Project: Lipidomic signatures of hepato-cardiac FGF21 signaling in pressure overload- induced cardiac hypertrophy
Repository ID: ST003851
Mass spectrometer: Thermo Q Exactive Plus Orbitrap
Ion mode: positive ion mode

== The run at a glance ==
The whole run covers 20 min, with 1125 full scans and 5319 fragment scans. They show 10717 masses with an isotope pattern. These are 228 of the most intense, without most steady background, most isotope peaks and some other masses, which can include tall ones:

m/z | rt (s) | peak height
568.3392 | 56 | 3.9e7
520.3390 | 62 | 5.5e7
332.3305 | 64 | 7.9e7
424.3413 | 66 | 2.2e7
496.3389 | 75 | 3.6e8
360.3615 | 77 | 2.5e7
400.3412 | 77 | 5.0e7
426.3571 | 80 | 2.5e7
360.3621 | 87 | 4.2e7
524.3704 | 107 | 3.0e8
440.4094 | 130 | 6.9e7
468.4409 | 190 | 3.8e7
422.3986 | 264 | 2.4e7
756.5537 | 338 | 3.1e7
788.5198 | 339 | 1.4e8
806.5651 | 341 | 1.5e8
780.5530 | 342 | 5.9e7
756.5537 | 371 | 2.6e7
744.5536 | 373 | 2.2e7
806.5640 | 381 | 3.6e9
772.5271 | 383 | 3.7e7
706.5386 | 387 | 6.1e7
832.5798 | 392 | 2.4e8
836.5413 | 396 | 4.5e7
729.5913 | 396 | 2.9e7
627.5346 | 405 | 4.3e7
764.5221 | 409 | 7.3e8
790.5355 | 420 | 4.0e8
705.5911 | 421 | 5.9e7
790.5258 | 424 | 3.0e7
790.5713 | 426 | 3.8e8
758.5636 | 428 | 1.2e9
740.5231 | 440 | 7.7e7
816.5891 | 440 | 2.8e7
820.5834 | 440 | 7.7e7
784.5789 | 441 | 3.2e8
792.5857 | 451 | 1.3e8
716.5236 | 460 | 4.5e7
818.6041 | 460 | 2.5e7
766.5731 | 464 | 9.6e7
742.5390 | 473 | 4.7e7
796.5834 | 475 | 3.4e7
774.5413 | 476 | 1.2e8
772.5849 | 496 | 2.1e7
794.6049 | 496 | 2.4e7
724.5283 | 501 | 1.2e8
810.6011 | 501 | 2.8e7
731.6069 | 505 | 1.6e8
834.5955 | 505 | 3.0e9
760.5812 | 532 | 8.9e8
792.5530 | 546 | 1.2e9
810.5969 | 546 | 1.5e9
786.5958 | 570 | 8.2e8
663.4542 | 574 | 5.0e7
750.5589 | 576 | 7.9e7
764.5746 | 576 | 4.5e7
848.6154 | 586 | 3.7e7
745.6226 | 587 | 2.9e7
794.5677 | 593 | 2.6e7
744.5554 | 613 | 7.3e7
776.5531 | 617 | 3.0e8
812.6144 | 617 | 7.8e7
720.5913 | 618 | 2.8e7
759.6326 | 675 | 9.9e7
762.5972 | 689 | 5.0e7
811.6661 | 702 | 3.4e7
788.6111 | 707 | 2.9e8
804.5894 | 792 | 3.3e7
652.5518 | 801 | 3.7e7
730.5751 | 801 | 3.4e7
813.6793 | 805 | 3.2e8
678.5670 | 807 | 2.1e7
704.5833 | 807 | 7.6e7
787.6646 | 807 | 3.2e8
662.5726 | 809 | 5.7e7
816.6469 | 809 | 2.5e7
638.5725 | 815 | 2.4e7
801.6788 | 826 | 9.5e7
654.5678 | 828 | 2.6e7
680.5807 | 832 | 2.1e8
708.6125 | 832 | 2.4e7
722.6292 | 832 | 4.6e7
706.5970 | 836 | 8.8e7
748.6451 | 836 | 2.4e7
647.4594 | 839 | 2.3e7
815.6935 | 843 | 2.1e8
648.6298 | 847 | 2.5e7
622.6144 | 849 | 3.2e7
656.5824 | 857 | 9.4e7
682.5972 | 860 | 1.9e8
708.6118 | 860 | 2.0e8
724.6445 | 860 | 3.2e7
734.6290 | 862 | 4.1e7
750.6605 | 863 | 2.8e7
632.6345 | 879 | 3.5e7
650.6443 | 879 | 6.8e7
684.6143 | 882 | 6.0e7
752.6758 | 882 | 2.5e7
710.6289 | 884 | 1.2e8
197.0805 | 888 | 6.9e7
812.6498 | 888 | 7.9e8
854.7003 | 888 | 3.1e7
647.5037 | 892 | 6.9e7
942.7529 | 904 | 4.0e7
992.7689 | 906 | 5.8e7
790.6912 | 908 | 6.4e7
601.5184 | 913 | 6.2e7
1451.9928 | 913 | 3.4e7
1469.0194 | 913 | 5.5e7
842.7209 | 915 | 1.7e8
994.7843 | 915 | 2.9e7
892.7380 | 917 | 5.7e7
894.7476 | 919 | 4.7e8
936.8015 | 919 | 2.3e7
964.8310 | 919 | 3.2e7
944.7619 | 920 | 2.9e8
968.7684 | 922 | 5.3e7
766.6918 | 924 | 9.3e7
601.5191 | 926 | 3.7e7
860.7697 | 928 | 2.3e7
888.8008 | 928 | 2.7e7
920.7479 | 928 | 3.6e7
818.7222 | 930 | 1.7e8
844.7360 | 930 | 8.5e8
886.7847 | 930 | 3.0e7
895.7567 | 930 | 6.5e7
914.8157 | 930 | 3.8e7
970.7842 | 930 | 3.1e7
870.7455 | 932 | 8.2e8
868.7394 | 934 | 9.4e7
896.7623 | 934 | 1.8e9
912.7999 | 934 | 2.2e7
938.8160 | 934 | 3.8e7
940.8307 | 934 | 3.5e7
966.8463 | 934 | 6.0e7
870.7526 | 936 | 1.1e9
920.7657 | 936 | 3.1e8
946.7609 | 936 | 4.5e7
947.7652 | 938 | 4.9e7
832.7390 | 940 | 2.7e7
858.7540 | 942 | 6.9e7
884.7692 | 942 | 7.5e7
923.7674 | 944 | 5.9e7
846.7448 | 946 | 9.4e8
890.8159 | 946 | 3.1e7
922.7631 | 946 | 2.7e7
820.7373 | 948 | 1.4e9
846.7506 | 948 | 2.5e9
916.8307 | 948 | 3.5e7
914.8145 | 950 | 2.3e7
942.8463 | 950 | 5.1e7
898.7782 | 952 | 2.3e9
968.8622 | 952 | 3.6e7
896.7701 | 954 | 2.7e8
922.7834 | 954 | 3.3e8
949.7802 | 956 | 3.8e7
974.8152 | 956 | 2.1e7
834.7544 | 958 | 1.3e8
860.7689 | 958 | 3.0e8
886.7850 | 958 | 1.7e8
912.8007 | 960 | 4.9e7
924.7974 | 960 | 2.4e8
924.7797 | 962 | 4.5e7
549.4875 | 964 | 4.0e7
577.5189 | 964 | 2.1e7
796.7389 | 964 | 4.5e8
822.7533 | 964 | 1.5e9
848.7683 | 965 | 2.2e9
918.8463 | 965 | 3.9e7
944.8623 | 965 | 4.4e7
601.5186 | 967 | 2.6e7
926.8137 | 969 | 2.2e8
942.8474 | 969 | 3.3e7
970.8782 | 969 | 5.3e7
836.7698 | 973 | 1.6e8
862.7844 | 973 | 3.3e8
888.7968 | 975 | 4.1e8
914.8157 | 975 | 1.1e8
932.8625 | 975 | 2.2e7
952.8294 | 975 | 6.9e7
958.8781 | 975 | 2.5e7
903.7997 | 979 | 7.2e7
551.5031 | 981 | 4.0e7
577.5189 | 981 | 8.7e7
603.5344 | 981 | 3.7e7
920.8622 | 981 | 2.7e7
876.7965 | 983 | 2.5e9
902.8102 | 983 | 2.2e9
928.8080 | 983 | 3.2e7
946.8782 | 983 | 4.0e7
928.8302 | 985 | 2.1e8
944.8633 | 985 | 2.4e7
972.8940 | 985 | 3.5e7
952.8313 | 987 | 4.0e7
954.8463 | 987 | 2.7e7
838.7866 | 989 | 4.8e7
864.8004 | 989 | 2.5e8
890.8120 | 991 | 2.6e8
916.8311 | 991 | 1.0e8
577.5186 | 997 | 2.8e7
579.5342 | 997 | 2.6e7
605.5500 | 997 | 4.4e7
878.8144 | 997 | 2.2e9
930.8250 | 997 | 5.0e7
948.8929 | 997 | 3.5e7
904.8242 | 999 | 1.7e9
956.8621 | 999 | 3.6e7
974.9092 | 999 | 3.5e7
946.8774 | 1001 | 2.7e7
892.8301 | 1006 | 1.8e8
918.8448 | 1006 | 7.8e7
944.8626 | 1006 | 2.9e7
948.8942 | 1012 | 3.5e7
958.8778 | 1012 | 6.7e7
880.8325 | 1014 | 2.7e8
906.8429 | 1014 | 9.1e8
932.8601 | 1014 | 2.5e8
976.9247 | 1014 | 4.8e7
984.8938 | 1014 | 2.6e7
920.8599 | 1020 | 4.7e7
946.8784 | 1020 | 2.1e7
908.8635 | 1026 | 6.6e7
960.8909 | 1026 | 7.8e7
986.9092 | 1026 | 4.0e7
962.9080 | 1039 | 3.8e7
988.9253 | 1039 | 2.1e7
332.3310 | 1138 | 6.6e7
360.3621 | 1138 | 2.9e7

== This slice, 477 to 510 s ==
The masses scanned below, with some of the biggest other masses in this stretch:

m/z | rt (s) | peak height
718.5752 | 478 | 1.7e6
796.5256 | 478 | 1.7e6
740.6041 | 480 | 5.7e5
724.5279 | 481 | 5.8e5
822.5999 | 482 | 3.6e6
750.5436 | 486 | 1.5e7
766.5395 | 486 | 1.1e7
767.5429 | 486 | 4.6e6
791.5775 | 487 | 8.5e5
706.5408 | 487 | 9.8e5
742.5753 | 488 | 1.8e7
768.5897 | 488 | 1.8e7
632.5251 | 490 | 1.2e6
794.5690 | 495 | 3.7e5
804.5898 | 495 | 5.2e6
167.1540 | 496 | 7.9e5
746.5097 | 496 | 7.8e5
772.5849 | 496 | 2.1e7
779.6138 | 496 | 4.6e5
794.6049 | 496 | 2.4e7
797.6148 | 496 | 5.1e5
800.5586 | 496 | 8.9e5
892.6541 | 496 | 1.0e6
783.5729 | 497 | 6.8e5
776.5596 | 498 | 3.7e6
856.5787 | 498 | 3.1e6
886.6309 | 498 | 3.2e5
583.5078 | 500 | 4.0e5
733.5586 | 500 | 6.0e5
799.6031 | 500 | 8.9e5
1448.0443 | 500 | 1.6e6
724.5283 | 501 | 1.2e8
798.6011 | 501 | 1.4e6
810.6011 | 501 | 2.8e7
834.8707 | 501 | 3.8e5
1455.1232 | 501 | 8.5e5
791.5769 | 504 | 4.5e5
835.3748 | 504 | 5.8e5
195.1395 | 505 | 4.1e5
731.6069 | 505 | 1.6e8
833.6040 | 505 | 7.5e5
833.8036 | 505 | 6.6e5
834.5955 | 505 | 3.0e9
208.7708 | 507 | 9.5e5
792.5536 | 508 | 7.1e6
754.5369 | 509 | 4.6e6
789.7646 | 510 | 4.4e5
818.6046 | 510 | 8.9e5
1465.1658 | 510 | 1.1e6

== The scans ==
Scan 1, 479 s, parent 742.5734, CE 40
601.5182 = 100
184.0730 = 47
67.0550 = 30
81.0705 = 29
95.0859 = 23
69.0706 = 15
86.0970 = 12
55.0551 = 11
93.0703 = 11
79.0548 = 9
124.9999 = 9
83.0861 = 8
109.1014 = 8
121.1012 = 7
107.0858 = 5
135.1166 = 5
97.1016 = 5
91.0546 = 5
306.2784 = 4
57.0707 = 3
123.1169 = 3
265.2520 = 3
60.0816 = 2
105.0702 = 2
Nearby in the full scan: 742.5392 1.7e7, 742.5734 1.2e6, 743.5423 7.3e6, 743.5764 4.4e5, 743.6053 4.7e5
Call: C42H81NO7P+; most likely C42H80NO7P as [M+H]+. No structure assigned. Likely class: Glycerophospholipids. This scan alone may not settle the call. The spectrum may be mixed.
Peak assignments: 601.5182 C39H69O4+ | 184.0730 C5H15NO4P+ | 135.1166 C10H15+ | 124.9999 C2H6O4P+ | 121.1012 C9H13+ | 109.1014 C8H13+ | 107.0858 C8H11+ | 97.1016 C7H13+ | 95.0859 C7H11+ | 93.0703 C7H9+ | 91.0546 C7H7+ | 86.0970 C5H12N+ | 83.0861 C6H11+ | 81.0705 C6H9+ | 79.0548 C6H7+ | 69.0706 C5H9+ | 67.0550 C5H7+ | 55.0551 C4H7+

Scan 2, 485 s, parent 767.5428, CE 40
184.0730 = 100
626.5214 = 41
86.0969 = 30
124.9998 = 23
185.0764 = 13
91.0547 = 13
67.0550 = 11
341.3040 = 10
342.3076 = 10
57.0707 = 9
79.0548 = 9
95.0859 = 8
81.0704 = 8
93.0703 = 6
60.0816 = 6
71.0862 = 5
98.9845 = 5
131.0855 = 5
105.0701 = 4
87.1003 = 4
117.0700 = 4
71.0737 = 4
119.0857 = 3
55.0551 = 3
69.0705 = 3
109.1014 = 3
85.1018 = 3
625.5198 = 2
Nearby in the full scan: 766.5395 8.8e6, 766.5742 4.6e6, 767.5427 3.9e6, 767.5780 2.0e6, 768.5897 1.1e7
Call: Ion formula C43H77NO8P+; adduct and structure open. Likely class: Glycerophospholipids. What was isolated is the M+1 isotope of that ion.

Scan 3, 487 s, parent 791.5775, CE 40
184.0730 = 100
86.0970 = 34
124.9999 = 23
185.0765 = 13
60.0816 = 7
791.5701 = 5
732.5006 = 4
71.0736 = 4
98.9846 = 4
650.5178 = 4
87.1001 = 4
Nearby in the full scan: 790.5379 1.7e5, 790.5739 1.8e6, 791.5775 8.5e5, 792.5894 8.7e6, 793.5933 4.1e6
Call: Probably PC O-38:7, C46H80NO7P, as [M+H]+. What was isolated is the M+1 isotope of that ion.

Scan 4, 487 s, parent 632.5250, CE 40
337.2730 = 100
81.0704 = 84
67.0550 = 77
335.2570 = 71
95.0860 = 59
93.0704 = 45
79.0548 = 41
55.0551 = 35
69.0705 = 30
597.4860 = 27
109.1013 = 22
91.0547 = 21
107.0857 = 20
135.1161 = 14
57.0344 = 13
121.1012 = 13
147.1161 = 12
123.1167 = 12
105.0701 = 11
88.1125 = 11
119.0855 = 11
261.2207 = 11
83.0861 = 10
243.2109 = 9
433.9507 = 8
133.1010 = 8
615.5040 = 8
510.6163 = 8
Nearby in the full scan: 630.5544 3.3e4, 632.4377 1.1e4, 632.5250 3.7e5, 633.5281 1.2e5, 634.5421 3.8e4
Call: Ion formula C39H70NO5+; adduct and structure open. Likely class: Glycerolipids.
Peak assignments: 615.5040 C39H67O5+ | 597.4860 C39H65O4+ | 337.2730 C21H37O3+ | 261.2207 C18H29O+ | 243.2109 C18H27+ | 133.1010 C10H13+ | 123.1167 C9H15+ | 121.1012 C9H13+ | 119.0855 C9H11+ | 109.1013 C8H13+ | 107.0857 C8H11+ | 105.0701 C8H9+ | 95.0860 C7H11+ | 93.0704 C7H9+ | 91.0547 C7H7+ | 83.0861 C6H11+ | 81.0704 C6H9+ | 79.0548 C6H7+ | 69.0705 C5H9+ | 67.0550 C5H7+ | 57.0344 C3H5O+ | 55.0551 C4H7+

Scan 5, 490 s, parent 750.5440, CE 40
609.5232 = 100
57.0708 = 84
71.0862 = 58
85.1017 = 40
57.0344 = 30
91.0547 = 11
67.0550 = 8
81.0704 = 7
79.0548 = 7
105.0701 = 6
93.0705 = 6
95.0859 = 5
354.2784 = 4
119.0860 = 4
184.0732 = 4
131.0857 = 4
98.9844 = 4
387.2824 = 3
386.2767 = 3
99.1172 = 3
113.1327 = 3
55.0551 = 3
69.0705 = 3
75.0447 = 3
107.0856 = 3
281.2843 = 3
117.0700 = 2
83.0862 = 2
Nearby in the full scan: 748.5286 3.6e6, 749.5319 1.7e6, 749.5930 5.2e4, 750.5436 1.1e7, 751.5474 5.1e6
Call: Ion formula C43H77NO7P+; adduct and structure open. Likely class: Glycerophospholipids.
Peak assignments: 119.0860 C9H11+ | 105.0701 C8H9+ | 95.0859 C7H11+ | 93.0705 C7H9+ | 91.0547 C7H7+ | 85.1017 C6H13+ | 81.0704 C6H9+ | 79.0548 C6H7+ | 71.0862 C5H11+ | 67.0550 C5H7+ | 57.0708 C4H9+ | 57.0344 C3H5O+

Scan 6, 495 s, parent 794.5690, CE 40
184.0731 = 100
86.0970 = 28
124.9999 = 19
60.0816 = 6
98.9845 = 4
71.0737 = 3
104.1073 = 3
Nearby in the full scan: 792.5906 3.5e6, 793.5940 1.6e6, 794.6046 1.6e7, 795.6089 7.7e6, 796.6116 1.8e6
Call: Ion formula C43H82NNaO8P+; adduct and structure open. Likely class: Glycerophospholipids. This ion alone may not settle the call.
Peak assignments: 86.0970 C5H12N+ | 60.0816 C3H10N+

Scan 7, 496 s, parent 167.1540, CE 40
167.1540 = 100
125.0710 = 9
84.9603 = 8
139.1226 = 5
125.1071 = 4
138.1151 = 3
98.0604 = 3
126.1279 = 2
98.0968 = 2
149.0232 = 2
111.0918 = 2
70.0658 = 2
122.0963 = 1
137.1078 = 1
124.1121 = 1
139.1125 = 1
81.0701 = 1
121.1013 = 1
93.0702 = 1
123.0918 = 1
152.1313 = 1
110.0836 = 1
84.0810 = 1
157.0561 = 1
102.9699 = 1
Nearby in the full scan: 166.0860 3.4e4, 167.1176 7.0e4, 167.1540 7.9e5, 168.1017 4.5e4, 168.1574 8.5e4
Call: Ion formula C10H19N2+; adduct and structure open.
Peak assignments: 167.1540 C10H19N2+ (precursor) | 139.1226 C8H15N2+ | 137.1078 C8H13N2+ | 126.1279 C8H16N+ | 125.1071 C7H13N2+ | 124.1121 C8H14N+ | 123.0918 C7H11N2+ | 122.0963 C8H12N+ | 121.1013 C9H13+ | 111.0918 C6H11N2+ | 98.0968 C6H12N+ | 93.0702 C7H9+ | 84.0810 C5H10N+ | 81.0701 C6H9+ | 70.0658 C4H8N+

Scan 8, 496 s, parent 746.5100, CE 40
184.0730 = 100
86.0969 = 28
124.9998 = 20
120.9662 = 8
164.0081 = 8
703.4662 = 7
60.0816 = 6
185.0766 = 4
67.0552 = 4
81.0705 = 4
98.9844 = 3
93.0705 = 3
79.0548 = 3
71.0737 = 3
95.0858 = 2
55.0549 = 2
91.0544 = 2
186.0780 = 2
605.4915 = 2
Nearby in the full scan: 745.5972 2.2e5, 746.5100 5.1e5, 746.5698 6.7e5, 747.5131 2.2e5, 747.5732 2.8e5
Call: Best ion formula, uncertain: C43H73NO7P+. This ion alone may not settle the call. The spectrum may be mixed.
Peak assignments: 184.0730 C5H15NO4P+ | 124.9998 C2H6O4P+ | 86.0969 C5H12N+ | 60.0816 C3H10N+

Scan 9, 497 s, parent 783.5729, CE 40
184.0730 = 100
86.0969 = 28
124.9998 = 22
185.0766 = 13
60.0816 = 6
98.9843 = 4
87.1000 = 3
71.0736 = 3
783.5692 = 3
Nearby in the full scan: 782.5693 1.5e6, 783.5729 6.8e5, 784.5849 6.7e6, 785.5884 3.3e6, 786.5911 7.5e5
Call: Best ion formula, uncertain: C42H82NNaO8P+. Likely class: Glycerophospholipids. What was isolated is the M+1 isotope of that ion.

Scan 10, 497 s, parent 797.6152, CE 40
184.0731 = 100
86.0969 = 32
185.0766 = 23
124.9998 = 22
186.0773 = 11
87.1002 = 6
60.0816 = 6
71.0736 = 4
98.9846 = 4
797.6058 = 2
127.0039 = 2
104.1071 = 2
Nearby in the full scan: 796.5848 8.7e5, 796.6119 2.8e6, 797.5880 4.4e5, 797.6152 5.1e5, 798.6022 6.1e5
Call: Best ion formula, uncertain: C45H86N2O7P+.
Peak assignments: 184.0731 C5H15NO4P+ | 124.9998 C2H6O4P+ | 86.0969 C5H12N+ | 60.0816 C3H10N+

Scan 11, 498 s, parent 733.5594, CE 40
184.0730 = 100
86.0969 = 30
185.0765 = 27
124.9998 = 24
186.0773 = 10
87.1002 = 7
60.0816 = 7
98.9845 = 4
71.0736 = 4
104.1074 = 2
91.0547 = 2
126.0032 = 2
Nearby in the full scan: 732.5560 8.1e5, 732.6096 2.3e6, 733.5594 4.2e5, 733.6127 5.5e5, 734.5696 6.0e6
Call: Fragments with one fitting formula: 86.0969 C5H12N+, 60.0816 C3H10N+. Formula: undetermined. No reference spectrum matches. The spectrum may be mixed.

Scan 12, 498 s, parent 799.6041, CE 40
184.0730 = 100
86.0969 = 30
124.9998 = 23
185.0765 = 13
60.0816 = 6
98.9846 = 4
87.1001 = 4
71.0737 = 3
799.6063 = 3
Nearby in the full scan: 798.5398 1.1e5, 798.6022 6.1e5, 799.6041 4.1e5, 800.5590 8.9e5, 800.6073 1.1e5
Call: Best ion formula, uncertain: C45H85NO8P+.

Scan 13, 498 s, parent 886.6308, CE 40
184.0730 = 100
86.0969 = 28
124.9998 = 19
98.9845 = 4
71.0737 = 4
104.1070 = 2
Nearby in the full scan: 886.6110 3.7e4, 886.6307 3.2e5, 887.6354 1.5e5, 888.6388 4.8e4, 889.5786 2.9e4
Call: phosphatidylcholine; PC 44:8; C52H88NO8P; [M+H]+.
Peak assignments: 184.0730 C5H15NO4P+ | 124.9998 C2H6O4P+ | 86.0969 C5H12N+

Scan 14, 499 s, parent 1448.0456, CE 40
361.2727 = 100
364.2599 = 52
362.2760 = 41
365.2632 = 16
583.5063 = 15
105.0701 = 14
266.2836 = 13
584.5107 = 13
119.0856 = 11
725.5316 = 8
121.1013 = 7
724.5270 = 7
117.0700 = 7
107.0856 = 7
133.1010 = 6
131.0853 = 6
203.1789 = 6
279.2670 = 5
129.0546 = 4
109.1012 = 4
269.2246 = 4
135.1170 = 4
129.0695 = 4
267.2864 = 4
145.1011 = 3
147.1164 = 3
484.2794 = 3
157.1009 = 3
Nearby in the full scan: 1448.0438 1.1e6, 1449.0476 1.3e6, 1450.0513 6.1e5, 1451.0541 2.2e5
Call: Probably PE O-36:5, C41H74NO7P, as [2M+H]+. This ion alone may not settle the call.
Peak assignments: 266.2836 C18H36N+ | 203.1789 C15H23+ | 133.1010 C10H13+ | 131.0853 C10H11+ | 129.0546 C6H9O3+ | 121.1013 C9H13+ | 119.0856 C9H11+ | 117.0700 C9H9+ | 109.1012 C8H13+ | 107.0856 C8H11+ | 105.0701 C8H9+

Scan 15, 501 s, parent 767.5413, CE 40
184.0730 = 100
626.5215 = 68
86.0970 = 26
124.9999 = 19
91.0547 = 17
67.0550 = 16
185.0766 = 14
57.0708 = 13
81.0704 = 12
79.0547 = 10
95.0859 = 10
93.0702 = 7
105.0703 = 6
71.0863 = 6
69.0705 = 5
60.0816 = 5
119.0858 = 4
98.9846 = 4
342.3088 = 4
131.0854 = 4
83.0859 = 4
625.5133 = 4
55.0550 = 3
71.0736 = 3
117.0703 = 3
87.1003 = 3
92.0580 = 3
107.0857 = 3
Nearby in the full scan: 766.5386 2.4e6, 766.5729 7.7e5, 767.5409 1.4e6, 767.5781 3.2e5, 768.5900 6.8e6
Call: Ion formula C43H77NO8P+; adduct and structure open. Likely class: Glycerophospholipids. What was isolated is the M+1 isotope of that ion.

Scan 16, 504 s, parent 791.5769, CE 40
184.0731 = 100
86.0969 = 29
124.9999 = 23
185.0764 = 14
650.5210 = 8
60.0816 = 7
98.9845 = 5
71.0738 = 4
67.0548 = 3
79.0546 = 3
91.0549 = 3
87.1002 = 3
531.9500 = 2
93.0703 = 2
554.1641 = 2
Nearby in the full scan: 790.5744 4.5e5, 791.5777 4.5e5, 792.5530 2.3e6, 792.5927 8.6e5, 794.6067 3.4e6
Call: Probably PC O-38:7, C46H80NO7P, as [M+H]+. What was isolated is the M+1 isotope of that ion.

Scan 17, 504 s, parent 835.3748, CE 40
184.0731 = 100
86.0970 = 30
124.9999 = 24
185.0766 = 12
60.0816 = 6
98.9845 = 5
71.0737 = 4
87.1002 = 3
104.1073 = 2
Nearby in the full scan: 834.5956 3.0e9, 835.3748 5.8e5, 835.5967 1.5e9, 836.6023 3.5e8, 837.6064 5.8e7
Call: Fragments with one fitting formula: 86.0970 C5H12N+, 60.0816 C3H10N+. Formula: undetermined. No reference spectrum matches. The spectrum may be mixed.

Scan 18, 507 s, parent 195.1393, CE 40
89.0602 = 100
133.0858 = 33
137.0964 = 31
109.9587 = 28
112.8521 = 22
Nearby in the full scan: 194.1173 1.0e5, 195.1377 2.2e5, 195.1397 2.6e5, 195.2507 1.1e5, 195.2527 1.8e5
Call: C12H19O2+; most likely C12H18O2 as [M+H]+. No structure assigned. The spectrum may be mixed.
Peak assignments: 137.0964 C9H13O+
Ranked candidates for C12H18O2 [M+H]+: C=C(C)C1CC=C(C)C(OC(C)=O)C1, p=0.11 | something else, p=0.89

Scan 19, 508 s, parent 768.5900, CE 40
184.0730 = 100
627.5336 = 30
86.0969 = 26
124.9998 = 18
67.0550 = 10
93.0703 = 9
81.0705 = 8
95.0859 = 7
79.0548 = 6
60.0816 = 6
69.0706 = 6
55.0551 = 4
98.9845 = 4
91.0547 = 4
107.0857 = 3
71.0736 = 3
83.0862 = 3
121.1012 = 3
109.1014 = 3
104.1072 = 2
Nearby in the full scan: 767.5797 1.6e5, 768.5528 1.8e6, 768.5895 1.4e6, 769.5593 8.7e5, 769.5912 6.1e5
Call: Best ion formula, uncertain: C44H83NO7P+. Likely class: Glycerophospholipids. The spectrum may be mixed.
Peak assignments: 627.5336 C41H71O4+ | 184.0730 C5H15NO4P+ | 124.9998 C2H6O4P+ | 95.0859 C7H11+ | 93.0703 C7H9+ | 86.0969 C5H12N+ | 81.0705 C6H9+ | 79.0548 C6H7+ | 69.0706 C5H9+ | 67.0550 C5H7+ | 60.0816 C3H10N+ | 55.0551 C4H7+

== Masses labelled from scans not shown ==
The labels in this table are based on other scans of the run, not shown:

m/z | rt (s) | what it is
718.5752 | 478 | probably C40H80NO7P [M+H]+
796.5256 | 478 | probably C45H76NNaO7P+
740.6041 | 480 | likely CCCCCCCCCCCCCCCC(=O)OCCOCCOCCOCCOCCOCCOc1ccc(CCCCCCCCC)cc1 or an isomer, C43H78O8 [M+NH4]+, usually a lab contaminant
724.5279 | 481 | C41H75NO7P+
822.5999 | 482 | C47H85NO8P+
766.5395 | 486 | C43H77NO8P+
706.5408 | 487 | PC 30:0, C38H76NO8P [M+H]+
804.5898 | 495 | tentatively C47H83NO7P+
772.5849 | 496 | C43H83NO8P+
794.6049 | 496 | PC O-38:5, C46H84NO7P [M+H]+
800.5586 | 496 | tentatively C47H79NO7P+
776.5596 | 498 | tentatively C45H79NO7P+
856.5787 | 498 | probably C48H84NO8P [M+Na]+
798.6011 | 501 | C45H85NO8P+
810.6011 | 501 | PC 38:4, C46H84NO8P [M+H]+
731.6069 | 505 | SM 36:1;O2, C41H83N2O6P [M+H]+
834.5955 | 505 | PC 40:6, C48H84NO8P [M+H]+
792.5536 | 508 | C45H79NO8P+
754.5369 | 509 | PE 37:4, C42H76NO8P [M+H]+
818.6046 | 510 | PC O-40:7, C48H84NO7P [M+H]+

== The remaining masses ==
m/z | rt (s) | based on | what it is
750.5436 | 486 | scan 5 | C43H77NO7P+
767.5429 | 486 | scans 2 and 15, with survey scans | probably an isotope peak of 766.5395
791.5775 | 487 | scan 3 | perhaps an isotope peak of C46H81NO7P+
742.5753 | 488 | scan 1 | probably C42H80NO7P [M+H]+ (the spectrum may be mixed)
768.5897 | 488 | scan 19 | tentatively C44H83NO7P+ (the spectrum may be mixed)
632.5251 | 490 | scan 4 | C39H70NO5+
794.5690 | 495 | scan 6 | probably C43H82NNaO8P+
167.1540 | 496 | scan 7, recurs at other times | C10H19N2+ (perhaps background, or a peak's tail)
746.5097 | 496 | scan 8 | tentatively C43H73NO7P+ (the spectrum may be mixed)
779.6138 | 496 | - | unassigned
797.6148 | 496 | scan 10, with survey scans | probably an isotope peak of 794.6049, and not the ion that its scan alone suggests
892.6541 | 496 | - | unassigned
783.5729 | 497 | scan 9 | perhaps an isotope peak of C42H82NNaO8P+
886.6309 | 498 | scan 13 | PC 44:8, C52H88NO8P [M+H]+
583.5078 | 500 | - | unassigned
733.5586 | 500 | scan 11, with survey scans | probably an isotope peak of 732.5561
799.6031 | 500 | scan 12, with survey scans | probably an isotope peak of 798.6011
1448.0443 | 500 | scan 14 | likely PE O-36:5, C41H74NO7P [2M+H]+
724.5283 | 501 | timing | probably [M+H]+ of the molecule that gives 1448.0443 (likely PE O-36:5)
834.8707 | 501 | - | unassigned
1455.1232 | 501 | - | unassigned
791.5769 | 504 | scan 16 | perhaps an isotope peak of C46H81NO7P+
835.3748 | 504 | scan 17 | unassigned
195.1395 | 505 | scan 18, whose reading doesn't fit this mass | unassigned
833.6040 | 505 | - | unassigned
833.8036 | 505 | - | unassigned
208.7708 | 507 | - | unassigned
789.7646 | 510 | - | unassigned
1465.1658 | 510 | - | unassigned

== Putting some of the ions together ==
- At 500 s, 2 masses probably come from one molecule, likely PE O-36:5 (C41H74NO7P): 1448.0443 [2M+H]+ and 724.5283 [M+H]+.